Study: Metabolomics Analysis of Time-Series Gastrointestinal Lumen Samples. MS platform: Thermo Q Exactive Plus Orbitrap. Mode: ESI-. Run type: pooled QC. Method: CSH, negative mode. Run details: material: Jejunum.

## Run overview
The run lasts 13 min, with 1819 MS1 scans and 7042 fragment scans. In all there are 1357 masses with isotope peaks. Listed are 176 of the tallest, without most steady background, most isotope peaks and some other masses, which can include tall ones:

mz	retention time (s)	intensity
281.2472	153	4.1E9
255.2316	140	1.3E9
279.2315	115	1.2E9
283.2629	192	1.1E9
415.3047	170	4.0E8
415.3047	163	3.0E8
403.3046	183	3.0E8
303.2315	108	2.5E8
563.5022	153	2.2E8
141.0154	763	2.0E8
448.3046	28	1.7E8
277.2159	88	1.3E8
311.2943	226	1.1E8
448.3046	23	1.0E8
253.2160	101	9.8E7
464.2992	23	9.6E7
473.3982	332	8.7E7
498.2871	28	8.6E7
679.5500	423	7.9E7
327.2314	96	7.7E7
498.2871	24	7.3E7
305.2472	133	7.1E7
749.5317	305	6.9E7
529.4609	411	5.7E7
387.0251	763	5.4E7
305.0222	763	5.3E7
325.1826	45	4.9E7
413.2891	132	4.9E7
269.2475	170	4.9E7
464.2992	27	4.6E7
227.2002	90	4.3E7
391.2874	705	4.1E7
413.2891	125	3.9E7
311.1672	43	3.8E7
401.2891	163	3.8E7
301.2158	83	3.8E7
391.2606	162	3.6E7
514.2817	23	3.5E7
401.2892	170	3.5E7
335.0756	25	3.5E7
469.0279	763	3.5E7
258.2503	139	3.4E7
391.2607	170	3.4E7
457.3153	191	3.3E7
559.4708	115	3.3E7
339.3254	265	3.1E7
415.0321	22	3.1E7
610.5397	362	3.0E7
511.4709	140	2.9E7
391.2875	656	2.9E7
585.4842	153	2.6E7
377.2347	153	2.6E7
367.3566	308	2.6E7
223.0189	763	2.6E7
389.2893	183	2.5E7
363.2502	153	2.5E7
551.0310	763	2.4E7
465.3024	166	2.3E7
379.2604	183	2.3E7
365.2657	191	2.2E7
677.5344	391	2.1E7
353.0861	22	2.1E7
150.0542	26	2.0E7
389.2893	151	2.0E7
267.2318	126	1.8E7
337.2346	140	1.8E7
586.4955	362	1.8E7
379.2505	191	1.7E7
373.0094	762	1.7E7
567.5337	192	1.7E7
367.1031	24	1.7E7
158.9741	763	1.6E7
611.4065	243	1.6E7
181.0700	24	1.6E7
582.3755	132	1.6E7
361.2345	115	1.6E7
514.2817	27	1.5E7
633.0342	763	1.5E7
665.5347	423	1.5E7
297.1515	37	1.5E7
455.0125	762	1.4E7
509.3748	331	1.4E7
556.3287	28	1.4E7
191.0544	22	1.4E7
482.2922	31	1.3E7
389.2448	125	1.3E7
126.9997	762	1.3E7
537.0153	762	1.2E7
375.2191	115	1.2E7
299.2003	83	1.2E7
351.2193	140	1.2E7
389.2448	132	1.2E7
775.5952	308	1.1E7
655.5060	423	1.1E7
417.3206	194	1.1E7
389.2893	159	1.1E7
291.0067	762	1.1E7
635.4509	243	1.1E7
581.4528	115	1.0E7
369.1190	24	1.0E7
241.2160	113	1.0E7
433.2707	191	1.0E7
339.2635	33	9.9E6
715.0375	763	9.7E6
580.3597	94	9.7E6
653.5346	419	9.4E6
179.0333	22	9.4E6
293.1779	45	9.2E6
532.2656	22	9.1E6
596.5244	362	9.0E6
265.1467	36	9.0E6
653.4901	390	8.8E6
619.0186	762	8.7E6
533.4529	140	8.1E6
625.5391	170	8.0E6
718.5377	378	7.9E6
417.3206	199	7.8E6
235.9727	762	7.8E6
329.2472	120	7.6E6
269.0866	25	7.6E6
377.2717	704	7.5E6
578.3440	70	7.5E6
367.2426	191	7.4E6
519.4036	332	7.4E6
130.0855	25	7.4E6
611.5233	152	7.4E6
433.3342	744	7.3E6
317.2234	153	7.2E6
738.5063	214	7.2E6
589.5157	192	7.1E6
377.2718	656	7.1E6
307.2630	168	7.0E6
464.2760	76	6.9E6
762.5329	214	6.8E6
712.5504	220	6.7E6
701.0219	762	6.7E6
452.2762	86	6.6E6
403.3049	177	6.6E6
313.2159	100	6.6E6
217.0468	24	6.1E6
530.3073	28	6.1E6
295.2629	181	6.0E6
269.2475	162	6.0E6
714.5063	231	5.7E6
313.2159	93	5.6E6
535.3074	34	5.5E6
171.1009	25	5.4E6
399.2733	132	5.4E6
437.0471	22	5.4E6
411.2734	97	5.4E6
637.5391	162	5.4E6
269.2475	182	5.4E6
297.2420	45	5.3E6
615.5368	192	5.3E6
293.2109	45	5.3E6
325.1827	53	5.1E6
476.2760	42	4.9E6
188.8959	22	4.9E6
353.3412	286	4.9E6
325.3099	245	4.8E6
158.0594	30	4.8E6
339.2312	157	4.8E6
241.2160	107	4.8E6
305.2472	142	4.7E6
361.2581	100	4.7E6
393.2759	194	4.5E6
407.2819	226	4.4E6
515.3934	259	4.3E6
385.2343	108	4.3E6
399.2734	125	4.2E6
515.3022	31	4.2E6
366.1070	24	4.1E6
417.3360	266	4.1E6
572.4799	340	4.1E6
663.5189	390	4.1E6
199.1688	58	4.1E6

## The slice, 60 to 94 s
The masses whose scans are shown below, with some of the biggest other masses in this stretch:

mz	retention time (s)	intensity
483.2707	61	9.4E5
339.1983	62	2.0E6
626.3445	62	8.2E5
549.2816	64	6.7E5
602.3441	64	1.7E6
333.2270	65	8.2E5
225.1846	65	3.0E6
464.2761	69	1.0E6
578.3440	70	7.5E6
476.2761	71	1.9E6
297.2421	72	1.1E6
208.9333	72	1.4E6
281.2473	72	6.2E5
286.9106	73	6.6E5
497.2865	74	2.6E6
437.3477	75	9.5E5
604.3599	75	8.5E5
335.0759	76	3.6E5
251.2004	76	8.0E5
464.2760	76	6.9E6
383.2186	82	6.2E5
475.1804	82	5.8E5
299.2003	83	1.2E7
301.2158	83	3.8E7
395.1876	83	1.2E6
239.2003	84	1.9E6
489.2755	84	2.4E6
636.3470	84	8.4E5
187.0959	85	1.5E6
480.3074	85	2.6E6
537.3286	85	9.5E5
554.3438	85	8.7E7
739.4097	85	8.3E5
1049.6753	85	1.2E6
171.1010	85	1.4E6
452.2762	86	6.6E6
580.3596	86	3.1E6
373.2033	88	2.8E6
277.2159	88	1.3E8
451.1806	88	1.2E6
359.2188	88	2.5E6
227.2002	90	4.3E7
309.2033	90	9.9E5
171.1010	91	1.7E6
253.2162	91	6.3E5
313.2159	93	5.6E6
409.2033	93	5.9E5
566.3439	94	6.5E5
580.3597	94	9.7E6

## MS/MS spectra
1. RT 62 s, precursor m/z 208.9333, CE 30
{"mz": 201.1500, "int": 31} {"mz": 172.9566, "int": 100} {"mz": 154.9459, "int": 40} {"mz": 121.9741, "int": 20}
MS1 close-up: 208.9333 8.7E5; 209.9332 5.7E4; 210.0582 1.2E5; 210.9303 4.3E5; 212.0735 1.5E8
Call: Reads as inorganic or metal-containing ion. Estimated probability 0.65.

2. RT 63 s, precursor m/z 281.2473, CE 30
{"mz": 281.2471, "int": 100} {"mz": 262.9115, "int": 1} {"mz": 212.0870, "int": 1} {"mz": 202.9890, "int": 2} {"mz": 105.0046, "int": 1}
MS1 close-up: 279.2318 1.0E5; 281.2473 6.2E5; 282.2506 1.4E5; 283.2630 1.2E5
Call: Tentative composition C18H33O2-.

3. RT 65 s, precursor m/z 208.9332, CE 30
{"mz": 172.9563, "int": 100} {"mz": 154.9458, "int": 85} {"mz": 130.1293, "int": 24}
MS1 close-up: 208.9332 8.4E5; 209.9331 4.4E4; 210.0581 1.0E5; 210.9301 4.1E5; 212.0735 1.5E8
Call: Ion formula C7H4Cl3O-; adduct and structure open. This scan alone may not settle the call. Estimated probability 0.94.
Assigned peaks: m/z 172.9563 C7H3Cl2O-

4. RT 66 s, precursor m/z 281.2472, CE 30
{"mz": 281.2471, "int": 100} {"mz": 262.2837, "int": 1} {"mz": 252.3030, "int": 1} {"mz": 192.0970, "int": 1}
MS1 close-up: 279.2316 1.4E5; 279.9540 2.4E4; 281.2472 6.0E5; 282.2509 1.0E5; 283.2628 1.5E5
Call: Tentative composition C18H33O2-.

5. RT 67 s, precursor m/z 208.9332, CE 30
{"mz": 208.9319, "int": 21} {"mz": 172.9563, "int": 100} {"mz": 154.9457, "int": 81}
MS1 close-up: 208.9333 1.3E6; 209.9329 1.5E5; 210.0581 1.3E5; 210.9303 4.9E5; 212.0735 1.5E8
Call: Likely formula C7H5Cl3O ([M-H]-, ion C7H4Cl3O-). This scan alone may not settle the call. Estimated probability 0.79.
Assigned peaks: m/z 208.9319 precursor | m/z 172.9563 C7H3Cl2O-

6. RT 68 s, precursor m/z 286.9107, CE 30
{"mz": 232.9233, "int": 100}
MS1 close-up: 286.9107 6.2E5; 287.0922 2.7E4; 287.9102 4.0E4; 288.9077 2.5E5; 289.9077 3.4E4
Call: Reads as inorganic or metal-containing ion. This scan alone may not settle the call. Estimated probability 0.78.

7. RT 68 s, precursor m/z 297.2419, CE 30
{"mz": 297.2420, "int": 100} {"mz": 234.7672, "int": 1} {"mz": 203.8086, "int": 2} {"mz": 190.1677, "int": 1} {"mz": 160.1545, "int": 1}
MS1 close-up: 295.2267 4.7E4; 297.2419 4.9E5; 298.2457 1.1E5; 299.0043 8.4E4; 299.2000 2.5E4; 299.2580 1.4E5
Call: Ion formula C18H33O3-; adduct and structure open. This scan alone may not settle the call.

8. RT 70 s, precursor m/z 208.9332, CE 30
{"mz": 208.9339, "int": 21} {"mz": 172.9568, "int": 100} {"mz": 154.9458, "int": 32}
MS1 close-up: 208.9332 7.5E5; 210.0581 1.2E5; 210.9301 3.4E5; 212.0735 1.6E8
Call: Tentative composition C7H4Cl3O-. This scan alone may not settle the call.

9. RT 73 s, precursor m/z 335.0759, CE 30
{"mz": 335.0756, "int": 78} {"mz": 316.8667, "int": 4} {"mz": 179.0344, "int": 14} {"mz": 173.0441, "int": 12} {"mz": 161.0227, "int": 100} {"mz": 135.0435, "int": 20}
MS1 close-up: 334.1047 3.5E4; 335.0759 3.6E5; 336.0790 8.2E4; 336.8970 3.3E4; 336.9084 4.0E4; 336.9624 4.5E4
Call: Likely formula C16H16O8 ([M-H]-, ion C16H15O8-). Estimated probability 0.87. Likely class: Cinnamic acids and derivatives.
Structure candidates for C16H16O8 [M-H]-, most likely first: 3-Caffeoylquinic acid lactone, O=C(C=Cc1ccc(O)c(O)c1)OC1CC2(O)CC(OC2=O)C1O 10% | 4-Caffeoyl-1,5-quinide, O=C(C=Cc1ccc(O)c(O)c1)OC1C(O)CC2(O)CC1OC2=O 9% | 4-o-caffeoylshikimic acid, O=C(C=Cc1ccc(O)c(O)c1)OC1C(O)C=C(C(=O)O)CC1O 4% | Dactylifric acid, O=C(C=Cc1ccc(O)c(O)c1)OC1C=C(C(=O)O)CC(O)C1O 4% | O=C(C=Cc1ccc(O)c(O)c1)OC1CC2(O)CC(O)C1OC2=O 3% | other 70%
Assigned peaks: m/z 335.0756 precursor | m/z 179.0344 C9H7O4- | m/z 173.0441 C7H9O5- | m/z 161.0227 C9H5O3- | m/z 135.0435 C8H7O2-

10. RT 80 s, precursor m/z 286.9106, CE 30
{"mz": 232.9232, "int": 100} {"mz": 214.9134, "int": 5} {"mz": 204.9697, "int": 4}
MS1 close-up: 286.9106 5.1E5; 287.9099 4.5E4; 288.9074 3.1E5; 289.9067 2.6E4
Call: Reads as metal adduct ion. Estimated probability 0.62.

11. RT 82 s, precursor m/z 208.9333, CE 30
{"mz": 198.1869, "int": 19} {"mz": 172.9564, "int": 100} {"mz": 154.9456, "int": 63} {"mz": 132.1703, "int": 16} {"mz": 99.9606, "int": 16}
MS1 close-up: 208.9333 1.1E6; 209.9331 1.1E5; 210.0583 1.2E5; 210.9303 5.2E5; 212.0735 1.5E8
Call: Ion formula C7H4Cl3O-; adduct and structure open. This scan alone may not settle the call. Estimated probability 0.94.
Assigned peaks: m/z 172.9564 C7H3Cl2O-

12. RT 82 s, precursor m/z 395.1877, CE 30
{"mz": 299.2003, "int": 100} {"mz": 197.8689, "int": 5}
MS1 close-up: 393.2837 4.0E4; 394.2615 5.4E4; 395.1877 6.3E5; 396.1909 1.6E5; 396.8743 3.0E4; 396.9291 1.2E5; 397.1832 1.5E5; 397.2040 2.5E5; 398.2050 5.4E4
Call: Tentative composition C21H31O5S-. Estimated probability 0.62.
Assigned peaks: m/z 299.2003 C20H27O2-

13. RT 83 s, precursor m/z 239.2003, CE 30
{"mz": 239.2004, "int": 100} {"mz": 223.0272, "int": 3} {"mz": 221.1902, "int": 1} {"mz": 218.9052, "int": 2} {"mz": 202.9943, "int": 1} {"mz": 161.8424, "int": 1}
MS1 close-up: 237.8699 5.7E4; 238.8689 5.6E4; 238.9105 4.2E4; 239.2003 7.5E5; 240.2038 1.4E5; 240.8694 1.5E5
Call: Tentative composition C15H27O2-. This scan alone may not settle the call.

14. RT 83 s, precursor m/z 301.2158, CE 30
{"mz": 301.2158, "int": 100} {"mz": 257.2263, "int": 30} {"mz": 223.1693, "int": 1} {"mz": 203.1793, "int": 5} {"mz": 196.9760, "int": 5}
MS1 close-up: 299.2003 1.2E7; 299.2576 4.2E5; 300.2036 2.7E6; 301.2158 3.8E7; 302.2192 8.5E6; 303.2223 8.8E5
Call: Likely formula C20H30O2 ([M-H]-, ion C20H29O2-). Estimated probability 0.94. Likely class: Fatty Acyls.
Assigned peaks: m/z 301.2158 precursor | m/z 257.2263 C19H29- | m/z 223.1693 C14H23O2- | m/z 203.1793 C15H23-

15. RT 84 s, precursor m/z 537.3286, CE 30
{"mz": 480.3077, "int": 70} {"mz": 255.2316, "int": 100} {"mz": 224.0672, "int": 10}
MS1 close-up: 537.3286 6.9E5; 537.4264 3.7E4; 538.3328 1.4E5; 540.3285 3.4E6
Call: Likely formula C25H51N2O8P ([M-H]-, ion C25H50N2O8P-). Estimated probability 0.84. Likely class: Glycerophospholipids.
Structure candidates for C25H51N2O8P [M-H]-, most likely first: CCCCCCCCCCCCCCCC(=O)OCC(COP(=O)(O)OCCN(C)C)OC(=O)NC (in silico) 15% | other 85%
Assigned peaks: m/z 480.3077 C23H47NO7P- | m/z 255.2316 C16H31O2- | m/z 224.0672 C7H15NO5P-

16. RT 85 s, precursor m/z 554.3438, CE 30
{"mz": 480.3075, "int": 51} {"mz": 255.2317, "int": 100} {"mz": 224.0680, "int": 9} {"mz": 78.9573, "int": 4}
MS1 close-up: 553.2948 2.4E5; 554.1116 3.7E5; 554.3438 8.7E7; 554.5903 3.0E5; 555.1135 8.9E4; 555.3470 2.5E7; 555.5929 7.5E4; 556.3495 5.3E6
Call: Likely the lipid LPC 16:0 (C24H50NO7P, [M+CH3COO]-). Estimated probability 0.75.
Assigned peaks: m/z 480.3075 C23H47NO7P- | m/z 255.2317 C16H31O2- | m/z 224.0680 C7H15NO5P-

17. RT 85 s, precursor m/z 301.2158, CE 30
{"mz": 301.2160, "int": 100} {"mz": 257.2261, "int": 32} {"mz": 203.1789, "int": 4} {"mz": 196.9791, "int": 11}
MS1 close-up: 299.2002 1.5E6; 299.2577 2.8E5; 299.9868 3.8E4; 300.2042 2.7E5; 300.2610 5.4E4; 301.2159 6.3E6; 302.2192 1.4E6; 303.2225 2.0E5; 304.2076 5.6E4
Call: Likely formula C20H30O2 ([M-H]-, ion C20H29O2-). Estimated probability 0.90.
Assigned peaks: m/z 301.2160 precursor | m/z 257.2261 C19H29- | m/z 203.1789 C15H23-

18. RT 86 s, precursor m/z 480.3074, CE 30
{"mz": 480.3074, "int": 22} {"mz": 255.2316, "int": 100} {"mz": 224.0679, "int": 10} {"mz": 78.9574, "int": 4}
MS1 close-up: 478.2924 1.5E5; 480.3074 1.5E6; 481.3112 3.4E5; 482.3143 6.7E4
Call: Appears at about the same time as scan 16, which has this ion among its fragments, so it may be a piece broken off in the ion source. Without that clue: Likely formula C23H48NO7P ([M-H]-, ion C23H47NO7P-). Estimated probability 0.99. Likely class: Glycerophospholipids.
Assigned peaks: m/z 480.3074 precursor | m/z 255.2316 C16H31O2- | m/z 224.0679 C7H15NO5P-

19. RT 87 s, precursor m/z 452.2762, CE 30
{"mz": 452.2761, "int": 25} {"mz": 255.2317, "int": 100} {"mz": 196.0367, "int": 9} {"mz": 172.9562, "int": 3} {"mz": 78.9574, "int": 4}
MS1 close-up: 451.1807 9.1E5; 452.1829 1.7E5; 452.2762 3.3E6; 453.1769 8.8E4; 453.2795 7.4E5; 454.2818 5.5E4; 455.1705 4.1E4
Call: LPE 16:0, C21H44NO7P, [M-H]-; lysophosphatidylethanolamine by its class-specific fragments.
Assigned peaks: m/z 452.2761 precursor | m/z 255.2317 C16H31O2- | m/z 196.0367 C5H11NO5P-

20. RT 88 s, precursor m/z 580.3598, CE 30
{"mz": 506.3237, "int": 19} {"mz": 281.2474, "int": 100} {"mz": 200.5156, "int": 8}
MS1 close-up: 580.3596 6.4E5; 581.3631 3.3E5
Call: Tentatively the lipid LPC 18:1 (C26H52NO7P, [M+CH3COO]-). This scan alone may not settle the call. Estimated probability 0.53.
Assigned peaks: m/z 506.3237 C25H49NO7P- | m/z 281.2474 C18H33O2-

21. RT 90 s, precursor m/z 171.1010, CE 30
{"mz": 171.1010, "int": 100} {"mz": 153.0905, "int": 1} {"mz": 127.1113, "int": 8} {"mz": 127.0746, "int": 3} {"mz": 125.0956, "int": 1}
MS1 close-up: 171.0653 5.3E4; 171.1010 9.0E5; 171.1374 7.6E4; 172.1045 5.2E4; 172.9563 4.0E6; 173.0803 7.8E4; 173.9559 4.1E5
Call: Ion formula C9H15O3-; adduct and structure open. Estimated probability 0.91.
Assigned peaks: m/z 171.1010 precursor | m/z 153.0905 C9H13O2- | m/z 127.1113 C8H15O- | m/z 125.0956 C8H13O-

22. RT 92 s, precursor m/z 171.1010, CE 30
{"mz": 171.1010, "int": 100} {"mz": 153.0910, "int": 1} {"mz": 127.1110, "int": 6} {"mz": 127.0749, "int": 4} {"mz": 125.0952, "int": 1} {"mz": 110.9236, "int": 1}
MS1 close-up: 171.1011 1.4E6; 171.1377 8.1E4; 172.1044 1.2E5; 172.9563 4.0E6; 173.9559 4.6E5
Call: Tentative composition C9H15O3-.

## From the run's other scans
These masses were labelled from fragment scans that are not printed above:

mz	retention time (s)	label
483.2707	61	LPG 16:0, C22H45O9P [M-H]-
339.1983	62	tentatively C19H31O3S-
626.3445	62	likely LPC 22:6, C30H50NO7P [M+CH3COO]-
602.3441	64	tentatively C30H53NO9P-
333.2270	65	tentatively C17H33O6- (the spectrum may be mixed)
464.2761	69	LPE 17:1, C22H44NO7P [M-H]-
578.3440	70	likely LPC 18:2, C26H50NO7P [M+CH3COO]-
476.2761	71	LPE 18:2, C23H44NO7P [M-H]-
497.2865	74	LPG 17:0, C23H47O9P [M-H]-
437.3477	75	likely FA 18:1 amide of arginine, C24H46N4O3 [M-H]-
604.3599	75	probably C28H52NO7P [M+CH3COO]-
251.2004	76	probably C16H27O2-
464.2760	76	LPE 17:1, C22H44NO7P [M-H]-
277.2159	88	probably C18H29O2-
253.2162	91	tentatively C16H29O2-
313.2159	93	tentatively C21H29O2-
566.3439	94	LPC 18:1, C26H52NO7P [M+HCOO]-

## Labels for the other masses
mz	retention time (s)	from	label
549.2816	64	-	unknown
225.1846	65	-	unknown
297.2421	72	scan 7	probably C18H33O3-
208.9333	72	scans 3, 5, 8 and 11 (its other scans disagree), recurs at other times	probably C7H5Cl3O [M-H]- (perhaps background, or a peak's tail)
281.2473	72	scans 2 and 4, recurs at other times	tentatively C18H33O2- (perhaps background, or a peak's tail)
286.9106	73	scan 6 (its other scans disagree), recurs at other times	probably an inorganic or metal-containing ion (perhaps background, or a peak's tail)
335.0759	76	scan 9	probably C16H16O8 [M-H]-
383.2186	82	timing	probably [M-H+CH3COONa]- of the molecule that gives 301.2158 (C20H30O2)
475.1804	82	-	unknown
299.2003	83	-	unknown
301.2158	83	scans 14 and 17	probably C20H30O2 [M-H]-
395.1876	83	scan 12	tentatively C21H31O5S-
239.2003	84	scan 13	tentatively C15H27O2-
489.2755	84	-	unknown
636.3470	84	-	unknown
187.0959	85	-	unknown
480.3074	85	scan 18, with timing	C23H47NO7P-, probably an in-source fragment of the molecule that gives 554.3438 (likely LPC 16:0)
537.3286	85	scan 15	probably C25H51N2O8P [M-H]-
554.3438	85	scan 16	likely LPC 16:0, C24H50NO7P [M+CH3COO]-
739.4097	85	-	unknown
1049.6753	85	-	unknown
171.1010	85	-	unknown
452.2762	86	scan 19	LPE 16:0, C21H44NO7P [M-H]-
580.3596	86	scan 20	tentatively LPC 18:1, C26H52NO7P [M+CH3COO]-
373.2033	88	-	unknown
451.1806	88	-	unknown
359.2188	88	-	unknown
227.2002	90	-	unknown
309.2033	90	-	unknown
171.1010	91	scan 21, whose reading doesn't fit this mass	unknown
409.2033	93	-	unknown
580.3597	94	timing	probably [M+CH3COO]- of the molecule that gives 566.3439 (LPC 18:1)

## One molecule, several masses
- At 83 s, 2 masses probably come from one molecule, C20H30O2: 301.2158 [M-H]- and 383.2186 [M-H+CH3COONa]-.
- At 85 s, 2 masses probably come from one molecule, likely LPC 16:0 (C24H50NO7P): 554.3438 [M+CH3COO]- and 480.3074 fragment.
- At 94 s, 2 masses probably come from one molecule, LPC 18:1 (C26H52NO7P): 566.3439 [M+HCOO]- and 580.3597 [M+CH3COO]-.